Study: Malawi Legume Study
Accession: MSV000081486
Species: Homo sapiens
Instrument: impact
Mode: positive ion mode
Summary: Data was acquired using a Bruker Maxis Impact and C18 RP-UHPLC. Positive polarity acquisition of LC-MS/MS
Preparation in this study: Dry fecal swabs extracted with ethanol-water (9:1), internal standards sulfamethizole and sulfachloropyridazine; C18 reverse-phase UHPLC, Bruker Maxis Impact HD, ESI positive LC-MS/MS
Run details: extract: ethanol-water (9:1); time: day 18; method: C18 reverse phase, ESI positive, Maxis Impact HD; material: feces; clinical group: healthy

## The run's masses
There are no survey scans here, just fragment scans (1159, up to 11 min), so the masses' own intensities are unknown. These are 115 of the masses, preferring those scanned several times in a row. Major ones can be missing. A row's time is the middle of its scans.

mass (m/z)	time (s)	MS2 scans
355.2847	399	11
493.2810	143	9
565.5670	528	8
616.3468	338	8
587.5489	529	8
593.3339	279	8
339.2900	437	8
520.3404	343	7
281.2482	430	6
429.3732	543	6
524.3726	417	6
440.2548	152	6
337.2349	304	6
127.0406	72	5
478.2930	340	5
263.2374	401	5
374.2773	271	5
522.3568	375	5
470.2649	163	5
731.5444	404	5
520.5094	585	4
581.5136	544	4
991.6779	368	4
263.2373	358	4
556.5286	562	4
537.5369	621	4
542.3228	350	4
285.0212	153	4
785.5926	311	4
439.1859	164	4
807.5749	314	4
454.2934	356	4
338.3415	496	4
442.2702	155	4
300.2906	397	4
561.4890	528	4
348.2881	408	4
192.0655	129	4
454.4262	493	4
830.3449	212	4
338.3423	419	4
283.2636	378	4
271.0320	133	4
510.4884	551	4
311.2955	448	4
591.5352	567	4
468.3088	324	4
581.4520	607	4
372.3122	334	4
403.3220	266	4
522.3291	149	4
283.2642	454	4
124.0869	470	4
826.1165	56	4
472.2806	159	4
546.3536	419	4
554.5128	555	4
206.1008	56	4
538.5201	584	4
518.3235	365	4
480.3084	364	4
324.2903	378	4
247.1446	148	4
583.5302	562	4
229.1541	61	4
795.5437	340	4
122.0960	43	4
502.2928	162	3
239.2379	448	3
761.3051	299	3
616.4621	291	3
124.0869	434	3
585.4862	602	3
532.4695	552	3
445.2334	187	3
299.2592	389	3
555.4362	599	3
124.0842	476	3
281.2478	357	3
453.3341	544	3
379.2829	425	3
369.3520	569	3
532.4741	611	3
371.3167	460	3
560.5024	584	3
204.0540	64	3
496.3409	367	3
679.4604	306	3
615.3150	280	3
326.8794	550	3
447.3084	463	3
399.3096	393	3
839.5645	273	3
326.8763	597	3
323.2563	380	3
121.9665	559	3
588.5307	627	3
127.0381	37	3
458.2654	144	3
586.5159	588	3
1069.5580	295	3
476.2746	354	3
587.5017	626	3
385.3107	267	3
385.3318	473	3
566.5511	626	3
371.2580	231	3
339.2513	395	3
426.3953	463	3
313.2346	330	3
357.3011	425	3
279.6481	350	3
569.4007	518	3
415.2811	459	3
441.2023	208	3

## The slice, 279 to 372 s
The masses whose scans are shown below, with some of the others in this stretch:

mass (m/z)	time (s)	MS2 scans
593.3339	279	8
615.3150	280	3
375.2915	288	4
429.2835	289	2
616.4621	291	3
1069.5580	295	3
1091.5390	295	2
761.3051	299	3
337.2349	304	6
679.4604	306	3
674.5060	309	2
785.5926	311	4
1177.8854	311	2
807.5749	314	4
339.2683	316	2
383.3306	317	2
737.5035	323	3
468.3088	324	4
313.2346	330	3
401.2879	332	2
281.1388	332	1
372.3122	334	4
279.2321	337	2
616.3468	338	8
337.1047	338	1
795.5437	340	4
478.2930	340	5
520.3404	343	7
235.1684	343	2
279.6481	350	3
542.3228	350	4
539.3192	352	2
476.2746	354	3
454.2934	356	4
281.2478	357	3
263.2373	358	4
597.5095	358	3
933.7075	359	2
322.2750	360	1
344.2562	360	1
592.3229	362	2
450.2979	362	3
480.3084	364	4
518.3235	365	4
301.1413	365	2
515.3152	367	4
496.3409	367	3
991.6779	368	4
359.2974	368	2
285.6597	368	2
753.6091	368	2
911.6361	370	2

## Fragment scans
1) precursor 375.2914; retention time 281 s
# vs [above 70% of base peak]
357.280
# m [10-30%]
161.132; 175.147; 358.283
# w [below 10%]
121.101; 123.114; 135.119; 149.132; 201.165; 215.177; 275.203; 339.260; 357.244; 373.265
The ion is C24H39O3+. A better scan would help confirm this.
Peaks:
357.280 = C24H37O2+ (H2O lost)
175.147 = C13H19+
161.132 = C12H17+
149.132 = C11H17+
121.101 = C9H13+

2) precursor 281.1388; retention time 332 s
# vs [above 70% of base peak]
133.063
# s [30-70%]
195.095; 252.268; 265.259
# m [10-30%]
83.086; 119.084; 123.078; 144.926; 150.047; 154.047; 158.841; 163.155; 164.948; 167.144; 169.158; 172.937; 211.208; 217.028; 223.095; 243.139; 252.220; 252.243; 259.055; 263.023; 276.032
The ion is C15H21O5+. A better scan would help confirm this. Much of the strong signal is not assigned to this ion.

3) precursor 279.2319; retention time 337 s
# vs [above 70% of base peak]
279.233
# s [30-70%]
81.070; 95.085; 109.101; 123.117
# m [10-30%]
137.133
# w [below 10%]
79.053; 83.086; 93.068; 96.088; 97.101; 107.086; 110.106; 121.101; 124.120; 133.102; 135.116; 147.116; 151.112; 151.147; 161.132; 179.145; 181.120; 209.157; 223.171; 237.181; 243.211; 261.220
Likely the lipid FA 18:3 (C18H30O2, [M+H]+).
Peaks:
279.233 = C18H31O2+ (precursor)
243.211 = C18H27+ (2 H2O lost)
161.132 = C12H17+ (C6H14O2 lost)
151.147 = C11H19+ (C7H12O2 lost)
151.112 = C10H15O+ (C8H16O lost)
147.116 = C11H15+ (C7H16O2 lost)
137.133 = C10H17+ (C8H14O2 lost)
135.116 = C10H15+ (C8H16O2 lost)
123.117 = C9H15+ (C9H16O2 lost)
121.101 = C9H13+ (C9H18O2 lost)
109.101 = C8H13+ (C10H18O2 lost)
107.086 = C8H11+ (C10H20O2 lost)
97.101 = C7H13+ (C11H18O2 lost)
95.085 = C7H11+ (C11H20O2 lost)
83.086 = C6H11+ (C12H20O2 lost)
81.070 = C6H9+ (C12H22O2 lost)
79.053 = C6H7+

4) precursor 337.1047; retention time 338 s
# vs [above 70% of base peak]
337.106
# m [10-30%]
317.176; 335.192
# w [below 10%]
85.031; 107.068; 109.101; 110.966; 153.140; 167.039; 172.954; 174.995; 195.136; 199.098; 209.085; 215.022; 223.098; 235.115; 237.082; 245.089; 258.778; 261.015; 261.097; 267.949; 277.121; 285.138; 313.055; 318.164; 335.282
The ion is C18H18NaO5+. Another ion of the same compound would help confirm this.

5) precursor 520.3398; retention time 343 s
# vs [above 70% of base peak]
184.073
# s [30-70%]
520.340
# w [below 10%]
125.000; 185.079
Likely the lipid LPC 18:2 (C26H50NO7P, [M+H]+).
Peaks:
520.340 = C26H51NO7P+ (precursor)
184.073 = C5H15NO4P+
125.000 = C2H6O4P+

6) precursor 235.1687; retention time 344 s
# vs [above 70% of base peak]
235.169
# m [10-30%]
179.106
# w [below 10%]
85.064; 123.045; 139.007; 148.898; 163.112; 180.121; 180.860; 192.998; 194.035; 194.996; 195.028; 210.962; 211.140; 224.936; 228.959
Tentative composition C15H23O2+. A better scan would help confirm this.

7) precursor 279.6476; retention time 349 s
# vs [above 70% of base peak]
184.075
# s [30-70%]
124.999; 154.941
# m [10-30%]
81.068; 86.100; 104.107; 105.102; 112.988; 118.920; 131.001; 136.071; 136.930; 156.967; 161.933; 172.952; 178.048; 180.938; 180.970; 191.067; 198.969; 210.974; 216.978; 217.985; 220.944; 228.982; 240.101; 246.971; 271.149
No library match. No formula scored well.

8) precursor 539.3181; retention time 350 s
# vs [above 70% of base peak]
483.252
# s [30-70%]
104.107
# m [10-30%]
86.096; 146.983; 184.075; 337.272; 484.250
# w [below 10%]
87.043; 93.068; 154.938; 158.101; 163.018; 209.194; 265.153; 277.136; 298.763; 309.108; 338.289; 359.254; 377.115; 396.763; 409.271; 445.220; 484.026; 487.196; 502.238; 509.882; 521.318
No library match. No formula scored well. Small ions: 104.107 C5H14NO+, 87.043 C4H7O2+. Often a marker: 104.107 (choline); isomers are possible.

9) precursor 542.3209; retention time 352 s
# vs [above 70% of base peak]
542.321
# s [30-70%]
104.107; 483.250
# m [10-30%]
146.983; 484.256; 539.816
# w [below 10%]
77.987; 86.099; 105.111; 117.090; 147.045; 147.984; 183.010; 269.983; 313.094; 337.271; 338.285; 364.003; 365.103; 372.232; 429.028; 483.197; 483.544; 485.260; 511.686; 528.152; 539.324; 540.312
A weak lead: LPC 18:2, C26H50NO7P, [M+Na]+. A better scan would help confirm this.
Peaks:
542.321 = C26H50NNaO7P+ (precursor)
483.250 = C23H41NaO7P+ (C3H9N lost)
338.285 = C24H36N+
337.271 = C19H38NaO3+
117.090 = C6H13O2+
104.107 = C5H14NO+

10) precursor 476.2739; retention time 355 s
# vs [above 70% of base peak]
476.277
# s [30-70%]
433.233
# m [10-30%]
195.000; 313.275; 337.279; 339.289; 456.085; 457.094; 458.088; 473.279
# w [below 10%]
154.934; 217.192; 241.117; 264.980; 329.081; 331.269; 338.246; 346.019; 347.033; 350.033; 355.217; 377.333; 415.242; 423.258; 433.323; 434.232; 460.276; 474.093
Tentative composition C21H44NNaO7P+. A better scan would help confirm this.

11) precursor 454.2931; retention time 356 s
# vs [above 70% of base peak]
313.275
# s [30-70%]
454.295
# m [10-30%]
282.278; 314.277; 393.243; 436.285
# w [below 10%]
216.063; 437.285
Fragments are those of a lysophosphatidylethanolamine. Mass fits LPE 16:0, C21H44NO7P, as [M+H]+. The spectrum gives chain length, not branching or attachment site.
Peaks:
454.295 = C21H45NO7P+ (precursor)
282.278 = C18H36NO+ (C3H9O6P lost)
216.063 = C5H15NO6P+

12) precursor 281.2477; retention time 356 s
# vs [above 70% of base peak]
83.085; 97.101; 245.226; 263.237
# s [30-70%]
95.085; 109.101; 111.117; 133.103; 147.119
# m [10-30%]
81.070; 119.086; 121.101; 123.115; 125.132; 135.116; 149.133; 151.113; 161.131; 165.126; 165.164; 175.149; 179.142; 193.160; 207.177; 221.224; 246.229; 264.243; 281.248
Likely formula C18H32O2 ([M+H]+, ion C18H33O2+). Likely class: Fatty Acyls.
Peaks:
281.248 = C18H33O2+ (precursor)
263.237 = C18H31O+ (H2O lost)
245.226 = C18H29+ (2 H2O lost)
179.142 = C12H19O+ (C6H14O lost)
165.164 = C12H21+ (C6H12O2 lost)
151.113 = C10H15O+ (C8H18O lost)
149.133 = C11H17+ (C7H16O2 lost)
135.116 = C10H15+ (C8H18O2 lost)
125.132 = C9H17+ (C9H16O2 lost)
121.101 = C9H13+ (C9H20O2 lost)
119.086 = C9H11+
111.117 = C8H15+ (C10H18O2 lost)
109.101 = C8H13+ (C10H20O2 lost)
97.101 = C7H13+ (C11H20O2 lost)
95.085 = C7H11+ (C11H22O2 lost)
83.085 = C6H11+ (C12H22O2 lost)
81.070 = C6H9+

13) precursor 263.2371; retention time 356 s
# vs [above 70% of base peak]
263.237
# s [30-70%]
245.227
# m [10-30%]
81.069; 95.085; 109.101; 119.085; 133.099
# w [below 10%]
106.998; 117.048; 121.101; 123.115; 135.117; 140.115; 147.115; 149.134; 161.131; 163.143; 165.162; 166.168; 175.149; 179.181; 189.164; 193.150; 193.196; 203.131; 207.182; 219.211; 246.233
Appears at about the same time as scan 12, and the two masses fit one molecule, C18H32O2, as [M+H]+ there and [M+H-H2O]+ here. The ion is then C18H31O+.
Peaks:
263.237 = C18H31O+ (precursor)
245.227 = C18H29+ (H2O lost)
219.211 = C16H27+ (C2H4O lost)
189.164 = C14H21+ (C4H10O lost)
175.149 = C13H19+ (C5H12O lost)
135.117 = C10H15+ (C8H16O lost)
121.101 = C9H13+ (C9H18O lost)
119.085 = C9H11+ (C9H20O lost)
109.101 = C8H13+ (C10H18O lost)
95.085 = C7H11+ (C11H20O lost)
81.069 = C6H9+ (C12H22O lost)

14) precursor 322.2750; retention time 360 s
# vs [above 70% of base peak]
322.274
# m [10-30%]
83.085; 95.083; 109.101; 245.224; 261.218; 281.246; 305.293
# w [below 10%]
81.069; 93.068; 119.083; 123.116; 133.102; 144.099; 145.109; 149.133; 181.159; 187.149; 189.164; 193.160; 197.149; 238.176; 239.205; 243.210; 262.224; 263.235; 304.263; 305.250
Tentative composition C20H36NO2+.

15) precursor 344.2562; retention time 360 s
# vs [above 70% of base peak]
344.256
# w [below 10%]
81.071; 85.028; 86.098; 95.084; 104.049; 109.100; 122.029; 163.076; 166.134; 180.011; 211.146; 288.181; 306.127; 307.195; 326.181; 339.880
The ion is C20H35NNaO2+. Another ion of the same compound would help confirm this.

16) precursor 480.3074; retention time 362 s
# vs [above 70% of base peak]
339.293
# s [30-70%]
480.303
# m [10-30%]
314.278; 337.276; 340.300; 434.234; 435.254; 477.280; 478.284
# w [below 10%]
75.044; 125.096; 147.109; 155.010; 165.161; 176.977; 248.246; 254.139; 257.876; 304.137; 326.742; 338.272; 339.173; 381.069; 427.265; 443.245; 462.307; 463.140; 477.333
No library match. No formula scored well. Small ions: 75.044 C3H7O2+.

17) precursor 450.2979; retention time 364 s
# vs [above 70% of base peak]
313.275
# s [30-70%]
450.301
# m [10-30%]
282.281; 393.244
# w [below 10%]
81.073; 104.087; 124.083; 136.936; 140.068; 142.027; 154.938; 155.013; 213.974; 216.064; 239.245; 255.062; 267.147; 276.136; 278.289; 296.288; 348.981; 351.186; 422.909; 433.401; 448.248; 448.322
Tentative composition C22H45NO6P+. A better scan would help confirm this.

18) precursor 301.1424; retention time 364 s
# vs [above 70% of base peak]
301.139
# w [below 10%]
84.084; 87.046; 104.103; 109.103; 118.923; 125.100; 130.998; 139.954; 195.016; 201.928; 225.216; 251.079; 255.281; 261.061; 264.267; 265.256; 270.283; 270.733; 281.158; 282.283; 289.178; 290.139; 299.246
Tentative composition C16H22NaO4+. A better scan would help confirm this.

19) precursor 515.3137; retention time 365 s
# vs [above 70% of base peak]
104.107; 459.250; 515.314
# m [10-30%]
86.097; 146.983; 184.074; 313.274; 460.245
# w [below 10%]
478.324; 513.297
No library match. No formula scored well. Precursor loses C4H8 to 459.250. Small ions: 104.107 C5H14NO+, 86.097 C5H12N+. Often a marker: 104.107 (choline); isomers are possible.

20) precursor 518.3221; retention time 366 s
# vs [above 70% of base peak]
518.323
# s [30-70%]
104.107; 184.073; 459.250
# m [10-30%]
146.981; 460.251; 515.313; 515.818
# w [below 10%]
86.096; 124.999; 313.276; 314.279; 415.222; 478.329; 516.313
A weak lead: LPC 16:0, C24H50NO7P, [M+Na]+.
Peaks:
518.323 = C24H50NNaO7P+ (precursor)
478.329 = C24H49NO6P+ (HNaO lost)
415.222 = C19H37NaO6P+ (C5H13NO lost)
313.276 = C22H35N+•
146.981 = C2H5NaO4P+
104.107 = C5H14NO+
86.096 = C5H12N+

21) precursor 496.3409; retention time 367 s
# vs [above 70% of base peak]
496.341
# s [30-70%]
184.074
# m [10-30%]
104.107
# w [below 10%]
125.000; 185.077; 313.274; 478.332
Elutes with scan 20, and the two masses fit one molecule, C24H50NO7P, as [M+Na]+ there and [M+H]+ here. Lipid: LPC 16:0 (C24H50NO7P, [M+H]+). The spectrum gives chain length, not branching or attachment site.
Peaks:
496.341 = C24H51NO7P+ (precursor)
313.274 = C19H37O3+ (C5H14NO4P lost)
184.074 = C5H15NO4P+
125.000 = C2H6O4P+
104.107 = C5H14NO+

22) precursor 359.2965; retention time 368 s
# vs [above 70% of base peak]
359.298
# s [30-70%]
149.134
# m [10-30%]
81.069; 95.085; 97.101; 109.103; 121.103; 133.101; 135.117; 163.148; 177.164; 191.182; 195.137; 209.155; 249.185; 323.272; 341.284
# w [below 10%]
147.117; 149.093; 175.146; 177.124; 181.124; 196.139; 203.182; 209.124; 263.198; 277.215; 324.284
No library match. No formula scored well. Small ions: 163.148 C12H19+, 135.117 C10H15+, 133.101 C10H13+, 97.101 C7H13+, 81.069 C6H9+.

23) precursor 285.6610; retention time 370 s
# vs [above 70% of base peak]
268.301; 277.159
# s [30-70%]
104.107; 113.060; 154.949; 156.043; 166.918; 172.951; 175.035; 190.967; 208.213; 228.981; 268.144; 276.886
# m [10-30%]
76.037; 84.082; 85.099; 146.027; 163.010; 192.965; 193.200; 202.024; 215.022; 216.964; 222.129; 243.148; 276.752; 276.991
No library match. No formula scored well.

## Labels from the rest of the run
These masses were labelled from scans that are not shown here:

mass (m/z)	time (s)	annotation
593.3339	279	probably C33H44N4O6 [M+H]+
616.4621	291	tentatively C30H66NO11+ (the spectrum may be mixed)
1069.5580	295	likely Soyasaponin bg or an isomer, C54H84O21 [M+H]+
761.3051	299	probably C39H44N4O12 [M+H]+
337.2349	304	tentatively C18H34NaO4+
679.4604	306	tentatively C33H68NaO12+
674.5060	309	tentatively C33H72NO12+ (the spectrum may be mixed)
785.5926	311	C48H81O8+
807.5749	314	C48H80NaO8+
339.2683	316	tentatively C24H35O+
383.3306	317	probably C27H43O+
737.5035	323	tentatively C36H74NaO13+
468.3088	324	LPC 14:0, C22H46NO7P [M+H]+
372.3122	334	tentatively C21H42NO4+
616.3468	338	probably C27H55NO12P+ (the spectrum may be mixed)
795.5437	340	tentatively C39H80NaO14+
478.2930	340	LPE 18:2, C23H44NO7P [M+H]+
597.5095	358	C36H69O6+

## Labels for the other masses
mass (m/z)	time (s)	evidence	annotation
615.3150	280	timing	probably [M+Na]+ of the molecule that gives 593.3339 (C33H44N4O6)
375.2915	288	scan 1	probably C24H39O3+
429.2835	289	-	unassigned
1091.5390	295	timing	probably [M+Na]+ of the molecule that gives 1069.5580 (likely Soyasaponin bg or an isomer)
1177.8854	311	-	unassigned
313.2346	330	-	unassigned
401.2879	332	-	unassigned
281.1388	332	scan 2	probably C15H21O5+ (the spectrum may be mixed)
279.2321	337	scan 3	likely FA 18:3, C18H30O2 [M+H]+
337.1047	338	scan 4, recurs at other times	probably C18H18NaO5+ (perhaps background, or a peak's tail)
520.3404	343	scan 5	likely LPC 18:2, C26H50NO7P [M+H]+
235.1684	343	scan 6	tentatively C15H23O2+
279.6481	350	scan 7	unassigned
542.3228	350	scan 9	tentatively LPC 18:2, C26H50NO7P [M+Na]+
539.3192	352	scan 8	unassigned
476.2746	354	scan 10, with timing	probably [M+Na]+ of the molecule that gives 454.2934 (LPE 16:0)
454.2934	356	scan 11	LPE 16:0, C21H44NO7P [M+H]+
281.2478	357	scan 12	probably C18H32O2 [M+H]+
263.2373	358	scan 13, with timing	probably [M+H-H2O]+ of the molecule that gives 281.2478 (C18H32O2)
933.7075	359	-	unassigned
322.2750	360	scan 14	tentatively C20H36NO2+
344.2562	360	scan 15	probably C20H35NNaO2+
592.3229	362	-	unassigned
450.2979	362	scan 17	tentatively C22H45NO6P+
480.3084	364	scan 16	unassigned
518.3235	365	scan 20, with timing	probably [M+Na]+ of the molecule that gives 496.3409 (LPC 16:0)
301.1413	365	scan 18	tentatively C16H22NaO4+
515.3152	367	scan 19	unassigned
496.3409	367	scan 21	LPC 16:0, C24H50NO7P [M+H]+
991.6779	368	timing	probably [2M+H]+ of the molecule that gives 496.3409 (LPC 16:0)
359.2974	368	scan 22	unassigned
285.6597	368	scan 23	unassigned
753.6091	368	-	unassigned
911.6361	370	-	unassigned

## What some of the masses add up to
- At 279 s, 2 masses probably come from one molecule, C33H44N4O6: 593.3339 [M+H]+ and 615.3150 [M+Na]+.
- At 295 s, 2 masses probably come from one molecule, likely Soyasaponin bg or an isomer (C54H84O21): 1069.5580 [M+H]+ and 1091.5390 [M+Na]+.
- At 356 s, 2 masses probably come from one molecule, LPE 16:0 (C21H44NO7P): 454.2934 [M+H]+ and 476.2746 [M+Na]+.
- At 357 s, 2 masses probably come from one molecule, C18H32O2: 281.2478 [M+H]+ and 263.2373 [M+H-H2O]+.
- At 367 s, 3 masses probably come from one molecule, LPC 16:0 (C24H50NO7P): 496.3409 [M+H]+, 518.3235 [M+Na]+ and 991.6779 [2M+H]+.